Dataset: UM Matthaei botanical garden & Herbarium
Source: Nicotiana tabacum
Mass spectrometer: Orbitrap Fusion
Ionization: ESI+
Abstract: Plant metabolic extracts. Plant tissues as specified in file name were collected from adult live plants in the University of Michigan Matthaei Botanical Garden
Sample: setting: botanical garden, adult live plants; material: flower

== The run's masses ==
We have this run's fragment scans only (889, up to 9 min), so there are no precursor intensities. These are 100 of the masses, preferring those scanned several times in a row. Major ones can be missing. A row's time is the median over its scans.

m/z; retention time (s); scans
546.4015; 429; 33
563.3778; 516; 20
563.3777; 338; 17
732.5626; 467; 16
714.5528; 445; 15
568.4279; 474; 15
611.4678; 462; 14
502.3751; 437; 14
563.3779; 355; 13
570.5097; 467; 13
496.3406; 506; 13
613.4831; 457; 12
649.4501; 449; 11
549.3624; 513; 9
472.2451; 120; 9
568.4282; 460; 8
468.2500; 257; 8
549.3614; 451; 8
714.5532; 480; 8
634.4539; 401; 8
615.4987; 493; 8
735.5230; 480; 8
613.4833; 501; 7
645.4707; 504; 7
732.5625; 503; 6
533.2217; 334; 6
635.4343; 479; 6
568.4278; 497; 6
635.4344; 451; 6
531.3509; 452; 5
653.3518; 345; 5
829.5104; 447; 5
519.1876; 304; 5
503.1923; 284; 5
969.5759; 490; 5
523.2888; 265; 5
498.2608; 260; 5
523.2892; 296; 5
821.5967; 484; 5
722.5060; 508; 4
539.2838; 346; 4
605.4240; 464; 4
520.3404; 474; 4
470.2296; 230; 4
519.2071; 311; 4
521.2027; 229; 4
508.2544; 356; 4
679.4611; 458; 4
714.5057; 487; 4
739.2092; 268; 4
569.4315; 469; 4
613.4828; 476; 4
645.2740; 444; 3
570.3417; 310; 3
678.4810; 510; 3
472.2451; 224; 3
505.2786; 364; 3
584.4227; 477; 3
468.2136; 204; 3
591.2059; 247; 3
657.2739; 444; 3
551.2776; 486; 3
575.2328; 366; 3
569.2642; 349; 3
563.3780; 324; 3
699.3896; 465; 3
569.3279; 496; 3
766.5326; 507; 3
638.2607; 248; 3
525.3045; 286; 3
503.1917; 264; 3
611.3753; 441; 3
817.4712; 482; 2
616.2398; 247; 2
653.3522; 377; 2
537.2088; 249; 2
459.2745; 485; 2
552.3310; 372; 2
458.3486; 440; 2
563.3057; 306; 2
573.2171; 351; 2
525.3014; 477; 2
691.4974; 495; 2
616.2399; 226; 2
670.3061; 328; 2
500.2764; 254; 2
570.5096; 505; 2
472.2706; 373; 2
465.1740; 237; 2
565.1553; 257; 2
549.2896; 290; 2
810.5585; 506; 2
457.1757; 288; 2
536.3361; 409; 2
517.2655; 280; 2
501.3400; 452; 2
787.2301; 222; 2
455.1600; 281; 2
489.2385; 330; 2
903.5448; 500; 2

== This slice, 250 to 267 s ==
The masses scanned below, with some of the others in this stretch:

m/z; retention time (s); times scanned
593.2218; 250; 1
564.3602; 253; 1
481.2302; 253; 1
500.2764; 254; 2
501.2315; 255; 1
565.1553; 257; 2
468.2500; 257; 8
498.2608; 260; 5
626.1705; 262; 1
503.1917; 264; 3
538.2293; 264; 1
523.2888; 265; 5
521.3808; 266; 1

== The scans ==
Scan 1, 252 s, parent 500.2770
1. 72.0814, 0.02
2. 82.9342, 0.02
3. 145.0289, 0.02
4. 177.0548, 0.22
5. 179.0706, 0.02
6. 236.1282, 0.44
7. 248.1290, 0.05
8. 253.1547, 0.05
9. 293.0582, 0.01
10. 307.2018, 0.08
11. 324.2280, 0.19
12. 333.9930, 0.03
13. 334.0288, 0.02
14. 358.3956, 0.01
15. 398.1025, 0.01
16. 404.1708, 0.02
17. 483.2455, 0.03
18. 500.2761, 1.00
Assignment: Fragment formulas: 324.2280 C17H30N3O3+, 307.2018 C17H27N2O3+, 253.1547 C13H21N2O3+, 248.1290 C14H18NO3+, 236.1282 C13H18NO3+, 177.0548 C10H9O3+. Likely formula C27H37N3O6 ([M+H]+, ion C27H38N3O6+).
Candidates for C27H37N3O6 [M+H]+, with the chance of each:
  COc1cc(C=CC(=O)NCCCCNCCCNC(=O)CCc2ccc(O)c(OC)c2)ccc1O (in silico): 0.09
  COc1cc(C=CC(=O)N(CCCCN)CCCNC(=O)CCc2ccc(O)c(OC)c2)ccc1O (in silico): 0.05
  other: 0.86

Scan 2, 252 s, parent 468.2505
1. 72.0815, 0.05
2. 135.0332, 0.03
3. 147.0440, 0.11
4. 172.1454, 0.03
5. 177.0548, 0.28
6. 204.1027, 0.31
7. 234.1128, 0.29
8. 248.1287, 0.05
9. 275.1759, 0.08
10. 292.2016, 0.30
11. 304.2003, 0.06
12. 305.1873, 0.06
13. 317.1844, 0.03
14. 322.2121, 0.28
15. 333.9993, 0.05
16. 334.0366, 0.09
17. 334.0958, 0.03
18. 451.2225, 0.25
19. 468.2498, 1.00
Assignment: Fragment formulas: 322.2121 C17H28N3O3+, 292.2016 C16H26N3O2+, 234.1128 C13H16NO3+, 204.1027 C12H14NO2+. The ion is C26H34N3O5+.

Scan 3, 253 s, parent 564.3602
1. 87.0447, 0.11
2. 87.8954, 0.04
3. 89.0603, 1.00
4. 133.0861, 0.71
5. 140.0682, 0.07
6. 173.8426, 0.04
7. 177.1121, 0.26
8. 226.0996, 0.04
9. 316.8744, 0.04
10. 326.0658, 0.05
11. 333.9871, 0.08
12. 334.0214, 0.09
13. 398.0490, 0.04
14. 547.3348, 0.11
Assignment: Best structure, with high confidence: dodecaethylene glycol, OCCOCCOCCOCCOCCOCCOCCOCCOCCOCCOCCOCCO (C24H50O13, [M+NH4]+). Likely class: Organooxygen compounds.
Candidates for C24H50O13 [M+NH4]+, with the chance of each:
  dodecaethylene glycol, OCCOCCOCCOCCOCCOCCOCCOCCOCCOCCOCCOCCO: 0.95
  other: 0.05

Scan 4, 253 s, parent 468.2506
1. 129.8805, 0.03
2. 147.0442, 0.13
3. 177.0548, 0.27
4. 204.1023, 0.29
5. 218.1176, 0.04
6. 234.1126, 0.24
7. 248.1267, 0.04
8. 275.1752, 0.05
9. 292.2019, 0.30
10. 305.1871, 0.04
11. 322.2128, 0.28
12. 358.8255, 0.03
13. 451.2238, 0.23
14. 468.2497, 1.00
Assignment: Assigned product ions: 451.2238 C26H31N2O5+, 322.2128 C17H28N3O3+, 292.2019 C16H26N3O2+, 234.1126 C13H16NO3+, 204.1023 C12H14NO2+, 177.0548 C10H9O3+. The ion is C26H34N3O5+.

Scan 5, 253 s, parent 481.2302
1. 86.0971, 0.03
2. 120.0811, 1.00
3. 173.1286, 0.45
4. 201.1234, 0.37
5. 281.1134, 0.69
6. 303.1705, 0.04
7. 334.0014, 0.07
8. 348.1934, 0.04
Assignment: Assigned product ions: 281.1134 C13H17N2O5+, 201.1234 C9H17N2O3+, 173.1286 C8H17N2O2+, 120.0811 C8H10N+. Likely formula C22H32N4O8 ([M+H]+, ion C22H33N4O8+).
Candidates for C22H32N4O8 [M+H]+, with the chance of each:
  CC(C)CC(NC(=O)C(N)CO)C(=O)NC(Cc1ccccc1)C(=O)NC(CC(=O)O)C(=O)O (in silico): 0.15
  CCC(C)C(NC(=O)C(N)CO)C(=O)NC(Cc1ccccc1)C(=O)NC(CC(=O)O)C(=O)O (in silico): 0.06
  other: 0.79

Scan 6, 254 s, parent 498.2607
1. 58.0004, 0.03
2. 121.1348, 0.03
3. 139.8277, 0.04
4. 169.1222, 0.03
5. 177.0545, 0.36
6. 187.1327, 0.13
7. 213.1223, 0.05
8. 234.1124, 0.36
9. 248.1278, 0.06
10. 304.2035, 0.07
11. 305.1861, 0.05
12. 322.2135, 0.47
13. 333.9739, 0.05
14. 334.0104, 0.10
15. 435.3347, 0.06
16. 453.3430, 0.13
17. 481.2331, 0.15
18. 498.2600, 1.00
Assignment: Fragments: 322.2135 C17H28N3O3+, 177.0545 C10H9O3+. Di-feruloyl-spermidine, COc1cc(C=CC(=O)NCCCCNCCCNC(=O)C=Cc2ccc(O)c(OC)c2)ccc1O or a close isomer (C27H35N3O6, [M+H]+).
Candidates for C27H35N3O6 [M+H]+, with the chance of each:
  Di-feruloyl-spermidine, COc1cc(C=CC(=O)NCCCCNCCCNC(=O)C=Cc2ccc(O)c(OC)c2)ccc1O: 0.40
  COc1cc(C=CC(=O)NCCCN(CCCCN)C(=O)C=Cc2ccc(O)c(OC)c2)ccc1O: 0.14
  COc1cc(C=CC(=O)NCCCCN(CCCN)C(=O)C=Cc2ccc(O)c(OC)c2)ccc1O: 0.10
  other: 0.36

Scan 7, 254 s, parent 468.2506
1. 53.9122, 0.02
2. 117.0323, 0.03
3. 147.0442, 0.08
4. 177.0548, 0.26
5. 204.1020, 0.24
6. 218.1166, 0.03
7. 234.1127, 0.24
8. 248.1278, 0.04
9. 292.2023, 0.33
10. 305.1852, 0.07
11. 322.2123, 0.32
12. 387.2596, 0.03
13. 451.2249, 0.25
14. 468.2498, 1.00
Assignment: Assigned ions: 451.2249 C26H31N2O5+, 322.2123 C17H28N3O3+, 292.2023 C16H26N3O2+, 234.1127 C13H16NO3+, 204.1020 C12H14NO2+, 177.0548 C10H9O3+. The ion is C26H34N3O5+.

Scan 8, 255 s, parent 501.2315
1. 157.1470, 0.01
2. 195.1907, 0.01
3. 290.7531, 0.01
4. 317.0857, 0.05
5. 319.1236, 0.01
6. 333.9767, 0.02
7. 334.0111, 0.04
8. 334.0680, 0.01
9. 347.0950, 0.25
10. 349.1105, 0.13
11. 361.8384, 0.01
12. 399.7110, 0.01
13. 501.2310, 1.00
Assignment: Ion formula probably C22H38NaO11+.

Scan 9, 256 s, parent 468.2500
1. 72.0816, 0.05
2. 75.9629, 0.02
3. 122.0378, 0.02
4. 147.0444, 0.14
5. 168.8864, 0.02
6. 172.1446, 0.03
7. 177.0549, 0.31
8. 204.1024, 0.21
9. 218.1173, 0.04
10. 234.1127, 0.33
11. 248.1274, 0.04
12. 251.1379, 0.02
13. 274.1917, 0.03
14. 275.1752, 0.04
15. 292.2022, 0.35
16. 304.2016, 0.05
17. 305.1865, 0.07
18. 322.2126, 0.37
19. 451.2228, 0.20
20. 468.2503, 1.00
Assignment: Assigned ions: 322.2126 C17H28N3O3+, 292.2022 C16H26N3O2+. The ion is C26H34N3O5+.

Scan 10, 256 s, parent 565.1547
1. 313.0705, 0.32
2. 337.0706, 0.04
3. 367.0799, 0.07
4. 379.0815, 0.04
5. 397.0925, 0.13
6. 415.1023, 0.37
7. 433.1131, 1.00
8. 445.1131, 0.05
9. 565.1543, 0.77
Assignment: Assigned ions: 433.1131 C21H21O10+, 415.1023 C21H19O9+. Likely formula C26H28O14 ([M+H]+, ion C26H29O14+).
Candidates for C26H28O14 [M+H]+, with the chance of each:
  O=c1cc(-c2ccc(O)cc2)oc2c(C3OC(CO)C(O)C(O)C3OC3OCC(O)C(O)C3O)c(O)cc(O)c12: 0.34
  Isovitexin 2''-O-arabinoside, O=c1cc(-c2ccc(O)cc2)oc2cc(O)c(C3OC(CO)C(O)C(O)C3OC3OCC(O)C(O)C3O)c(O)c12: 0.13
  other: 0.53

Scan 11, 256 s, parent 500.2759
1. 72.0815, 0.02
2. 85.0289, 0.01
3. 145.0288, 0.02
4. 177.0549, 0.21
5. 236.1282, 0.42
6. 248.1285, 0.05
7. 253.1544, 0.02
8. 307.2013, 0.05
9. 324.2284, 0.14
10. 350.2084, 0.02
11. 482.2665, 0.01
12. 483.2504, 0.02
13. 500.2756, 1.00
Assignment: Peaks explained: 324.2284 C17H30N3O3+, 307.2013 C17H27N2O3+, 248.1285 C14H18NO3+, 236.1282 C13H18NO3+, 177.0549 C10H9O3+, 72.0815 C4H10N+. Likely formula C27H37N3O6 ([M+H]+, ion C27H38N3O6+).
Candidates for C27H37N3O6 [M+H]+, with the chance of each:
  COc1cc(C=CC(=O)NCCCCNCCCNC(=O)CCc2ccc(O)c(OC)c2)ccc1O (in silico): 0.09
  COc1cc(C=CC(=O)N(CCCCN)CCCNC(=O)CCc2ccc(O)c(OC)c2)ccc1O (in silico): 0.05
  other: 0.86

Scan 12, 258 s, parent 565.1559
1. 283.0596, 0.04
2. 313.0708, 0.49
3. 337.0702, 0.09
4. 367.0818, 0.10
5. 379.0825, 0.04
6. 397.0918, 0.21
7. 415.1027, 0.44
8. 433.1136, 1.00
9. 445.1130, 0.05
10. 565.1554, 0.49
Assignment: Assigned ions: 433.1136 C21H21O10+, 415.1027 C21H19O9+, 397.0918 C21H17O8+, 367.0818 C20H15O7+, 337.0702 C19H13O6+, 313.0708 C17H13O6+. Likely formula C26H28O14 ([M+H]+, ion C26H29O14+).
Candidates for C26H28O14 [M+H]+, with the chance of each:
  O=c1cc(-c2ccc(O)cc2)oc2c(C3OC(CO)C(O)C(O)C3OC3OCC(O)C(O)C3O)c(O)cc(O)c12: 0.34
  Isovitexin 2''-O-arabinoside, O=c1cc(-c2ccc(O)cc2)oc2cc(O)c(C3OC(CO)C(O)C(O)C3OC3OCC(O)C(O)C3O)c(O)c12: 0.13
  other: 0.53

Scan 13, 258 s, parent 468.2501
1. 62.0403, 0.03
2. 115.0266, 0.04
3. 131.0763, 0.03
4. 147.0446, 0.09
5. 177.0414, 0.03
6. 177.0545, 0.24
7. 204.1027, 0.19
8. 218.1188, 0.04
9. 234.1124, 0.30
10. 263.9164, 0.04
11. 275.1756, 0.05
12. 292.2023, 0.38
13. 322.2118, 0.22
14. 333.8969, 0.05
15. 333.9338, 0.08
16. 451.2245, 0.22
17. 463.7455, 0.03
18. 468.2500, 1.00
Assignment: Fragments: 451.2245 C26H31N2O5+, 292.2023 C16H26N3O2+, 234.1124 C13H16NO3+, 204.1027 C12H14NO2+, 177.0545 C10H9O3+, 147.0446 C9H7O2+. The ion is C26H34N3O5+.

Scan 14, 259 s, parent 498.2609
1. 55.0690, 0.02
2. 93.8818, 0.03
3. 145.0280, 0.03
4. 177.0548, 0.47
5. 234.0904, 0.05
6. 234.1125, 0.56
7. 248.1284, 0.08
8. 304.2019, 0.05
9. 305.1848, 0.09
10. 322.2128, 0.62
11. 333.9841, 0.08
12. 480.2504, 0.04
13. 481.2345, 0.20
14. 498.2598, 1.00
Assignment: Peaks explained: 322.2128 C17H28N3O3+, 234.1125 C13H16NO3+, 177.0548 C10H9O3+. The ion is C27H36N3O6+. Likely class: Phenols.

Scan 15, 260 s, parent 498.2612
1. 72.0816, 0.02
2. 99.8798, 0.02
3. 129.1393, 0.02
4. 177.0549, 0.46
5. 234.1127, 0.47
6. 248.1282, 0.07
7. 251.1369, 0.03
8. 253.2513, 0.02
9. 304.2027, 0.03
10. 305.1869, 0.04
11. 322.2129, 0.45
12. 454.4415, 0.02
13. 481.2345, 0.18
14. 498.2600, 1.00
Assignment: Assigned product ions: 234.1127 C13H16NO3+, 177.0549 C10H9O3+. Di-feruloyl-spermidine, COc1cc(C=CC(=O)NCCCCNCCCNC(=O)C=Cc2ccc(O)c(OC)c2)ccc1O or a close isomer (C27H35N3O6, [M+H]+).
Candidates for C27H35N3O6 [M+H]+, with the chance of each:
  Di-feruloyl-spermidine, COc1cc(C=CC(=O)NCCCCNCCCNC(=O)C=Cc2ccc(O)c(OC)c2)ccc1O: 0.42
  COc1cc(C=CC(=O)NCCCN(CCCCN)C(=O)C=Cc2ccc(O)c(OC)c2)ccc1O: 0.14
  COc1cc(C=CC(=O)NCCCCN(CCCN)C(=O)C=Cc2ccc(O)c(OC)c2)ccc1O: 0.10
  other: 0.34

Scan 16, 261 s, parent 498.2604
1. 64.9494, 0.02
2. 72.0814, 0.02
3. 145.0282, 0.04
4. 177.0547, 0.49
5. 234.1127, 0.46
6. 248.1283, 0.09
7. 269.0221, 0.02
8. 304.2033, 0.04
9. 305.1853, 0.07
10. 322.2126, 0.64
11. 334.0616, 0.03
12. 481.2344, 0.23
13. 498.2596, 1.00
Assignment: Fragment formulas: 322.2126 C17H28N3O3+, 234.1127 C13H16NO3+, 177.0547 C10H9O3+. The ion is C27H36N3O6+.

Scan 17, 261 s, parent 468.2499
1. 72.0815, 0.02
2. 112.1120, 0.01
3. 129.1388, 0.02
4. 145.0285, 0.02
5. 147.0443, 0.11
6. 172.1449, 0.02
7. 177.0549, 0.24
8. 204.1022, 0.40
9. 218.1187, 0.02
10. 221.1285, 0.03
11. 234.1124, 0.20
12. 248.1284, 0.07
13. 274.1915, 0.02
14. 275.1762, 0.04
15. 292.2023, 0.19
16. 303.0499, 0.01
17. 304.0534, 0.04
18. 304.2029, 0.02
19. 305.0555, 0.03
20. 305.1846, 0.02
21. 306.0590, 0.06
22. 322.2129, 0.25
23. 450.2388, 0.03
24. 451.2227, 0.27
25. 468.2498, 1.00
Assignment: Fragment formulas: 451.2227 C26H31N2O5+, 322.2129 C17H28N3O3+, 204.1022 C12H14NO2+. The ion is C26H34N3O5+.

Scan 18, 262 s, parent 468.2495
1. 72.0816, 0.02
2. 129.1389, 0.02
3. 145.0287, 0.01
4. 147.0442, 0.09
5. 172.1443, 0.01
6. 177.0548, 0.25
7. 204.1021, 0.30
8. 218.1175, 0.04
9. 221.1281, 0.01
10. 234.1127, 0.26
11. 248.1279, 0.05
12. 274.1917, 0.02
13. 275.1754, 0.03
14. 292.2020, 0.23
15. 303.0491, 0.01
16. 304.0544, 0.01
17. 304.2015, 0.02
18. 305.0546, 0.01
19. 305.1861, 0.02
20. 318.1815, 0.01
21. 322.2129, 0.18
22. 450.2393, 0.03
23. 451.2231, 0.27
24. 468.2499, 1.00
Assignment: Assigned ions: 451.2231 C26H31N2O5+, 204.1021 C12H14NO2+. The ion is C26H34N3O5+.

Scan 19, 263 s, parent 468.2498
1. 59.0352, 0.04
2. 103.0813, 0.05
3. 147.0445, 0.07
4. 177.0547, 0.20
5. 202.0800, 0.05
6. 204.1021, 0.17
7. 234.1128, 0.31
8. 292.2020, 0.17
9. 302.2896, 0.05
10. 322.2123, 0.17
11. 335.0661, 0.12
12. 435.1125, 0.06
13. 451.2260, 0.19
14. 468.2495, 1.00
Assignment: Assigned product ions: 451.2260 C26H31N2O5+, 322.2123 C17H28N3O3+, 234.1128 C13H16NO3+, 177.0547 C10H9O3+. The ion is C26H34N3O5+.

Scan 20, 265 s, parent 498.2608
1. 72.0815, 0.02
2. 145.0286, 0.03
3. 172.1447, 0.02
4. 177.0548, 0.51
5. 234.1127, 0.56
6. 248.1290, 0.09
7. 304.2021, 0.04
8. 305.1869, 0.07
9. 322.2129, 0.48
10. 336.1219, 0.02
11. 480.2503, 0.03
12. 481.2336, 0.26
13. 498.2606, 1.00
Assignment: Peaks explained: 234.1127 C13H16NO3+, 177.0548 C10H9O3+. The ion is C27H36N3O6+.

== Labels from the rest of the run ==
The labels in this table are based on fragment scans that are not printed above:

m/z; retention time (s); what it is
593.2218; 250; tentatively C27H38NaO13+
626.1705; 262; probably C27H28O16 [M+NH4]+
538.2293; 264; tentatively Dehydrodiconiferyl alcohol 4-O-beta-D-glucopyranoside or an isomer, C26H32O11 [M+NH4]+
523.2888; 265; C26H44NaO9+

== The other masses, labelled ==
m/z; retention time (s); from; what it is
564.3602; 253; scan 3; dodecaethylene glycol, C24H50O13 [M+NH4]+, usually a lab contaminant
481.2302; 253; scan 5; probably C22H32N4O8 [M+H]+
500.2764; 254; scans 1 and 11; probably C27H37N3O6 [M+H]+
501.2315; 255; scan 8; tentatively C22H38NaO11+
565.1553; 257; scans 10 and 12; probably C26H28O14 [M+H]+
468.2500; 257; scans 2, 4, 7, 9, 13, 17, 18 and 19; C26H34N3O5+
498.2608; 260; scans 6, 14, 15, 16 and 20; Di-feruloyl-spermidine or an isomer, C27H35N3O6 [M+H]+
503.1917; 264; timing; probably [M+H-H2O]+ of the molecule that gives 538.2293 (C26H32O11)
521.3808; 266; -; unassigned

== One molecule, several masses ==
- At 264 s, 2 masses probably come from one molecule, tentatively Dehydrodiconiferyl alcohol 4-O-beta-D-glucopyranoside or an isomer (C26H32O11): 538.2293 [M+NH4]+ and 503.1917 [M+H-H2O]+.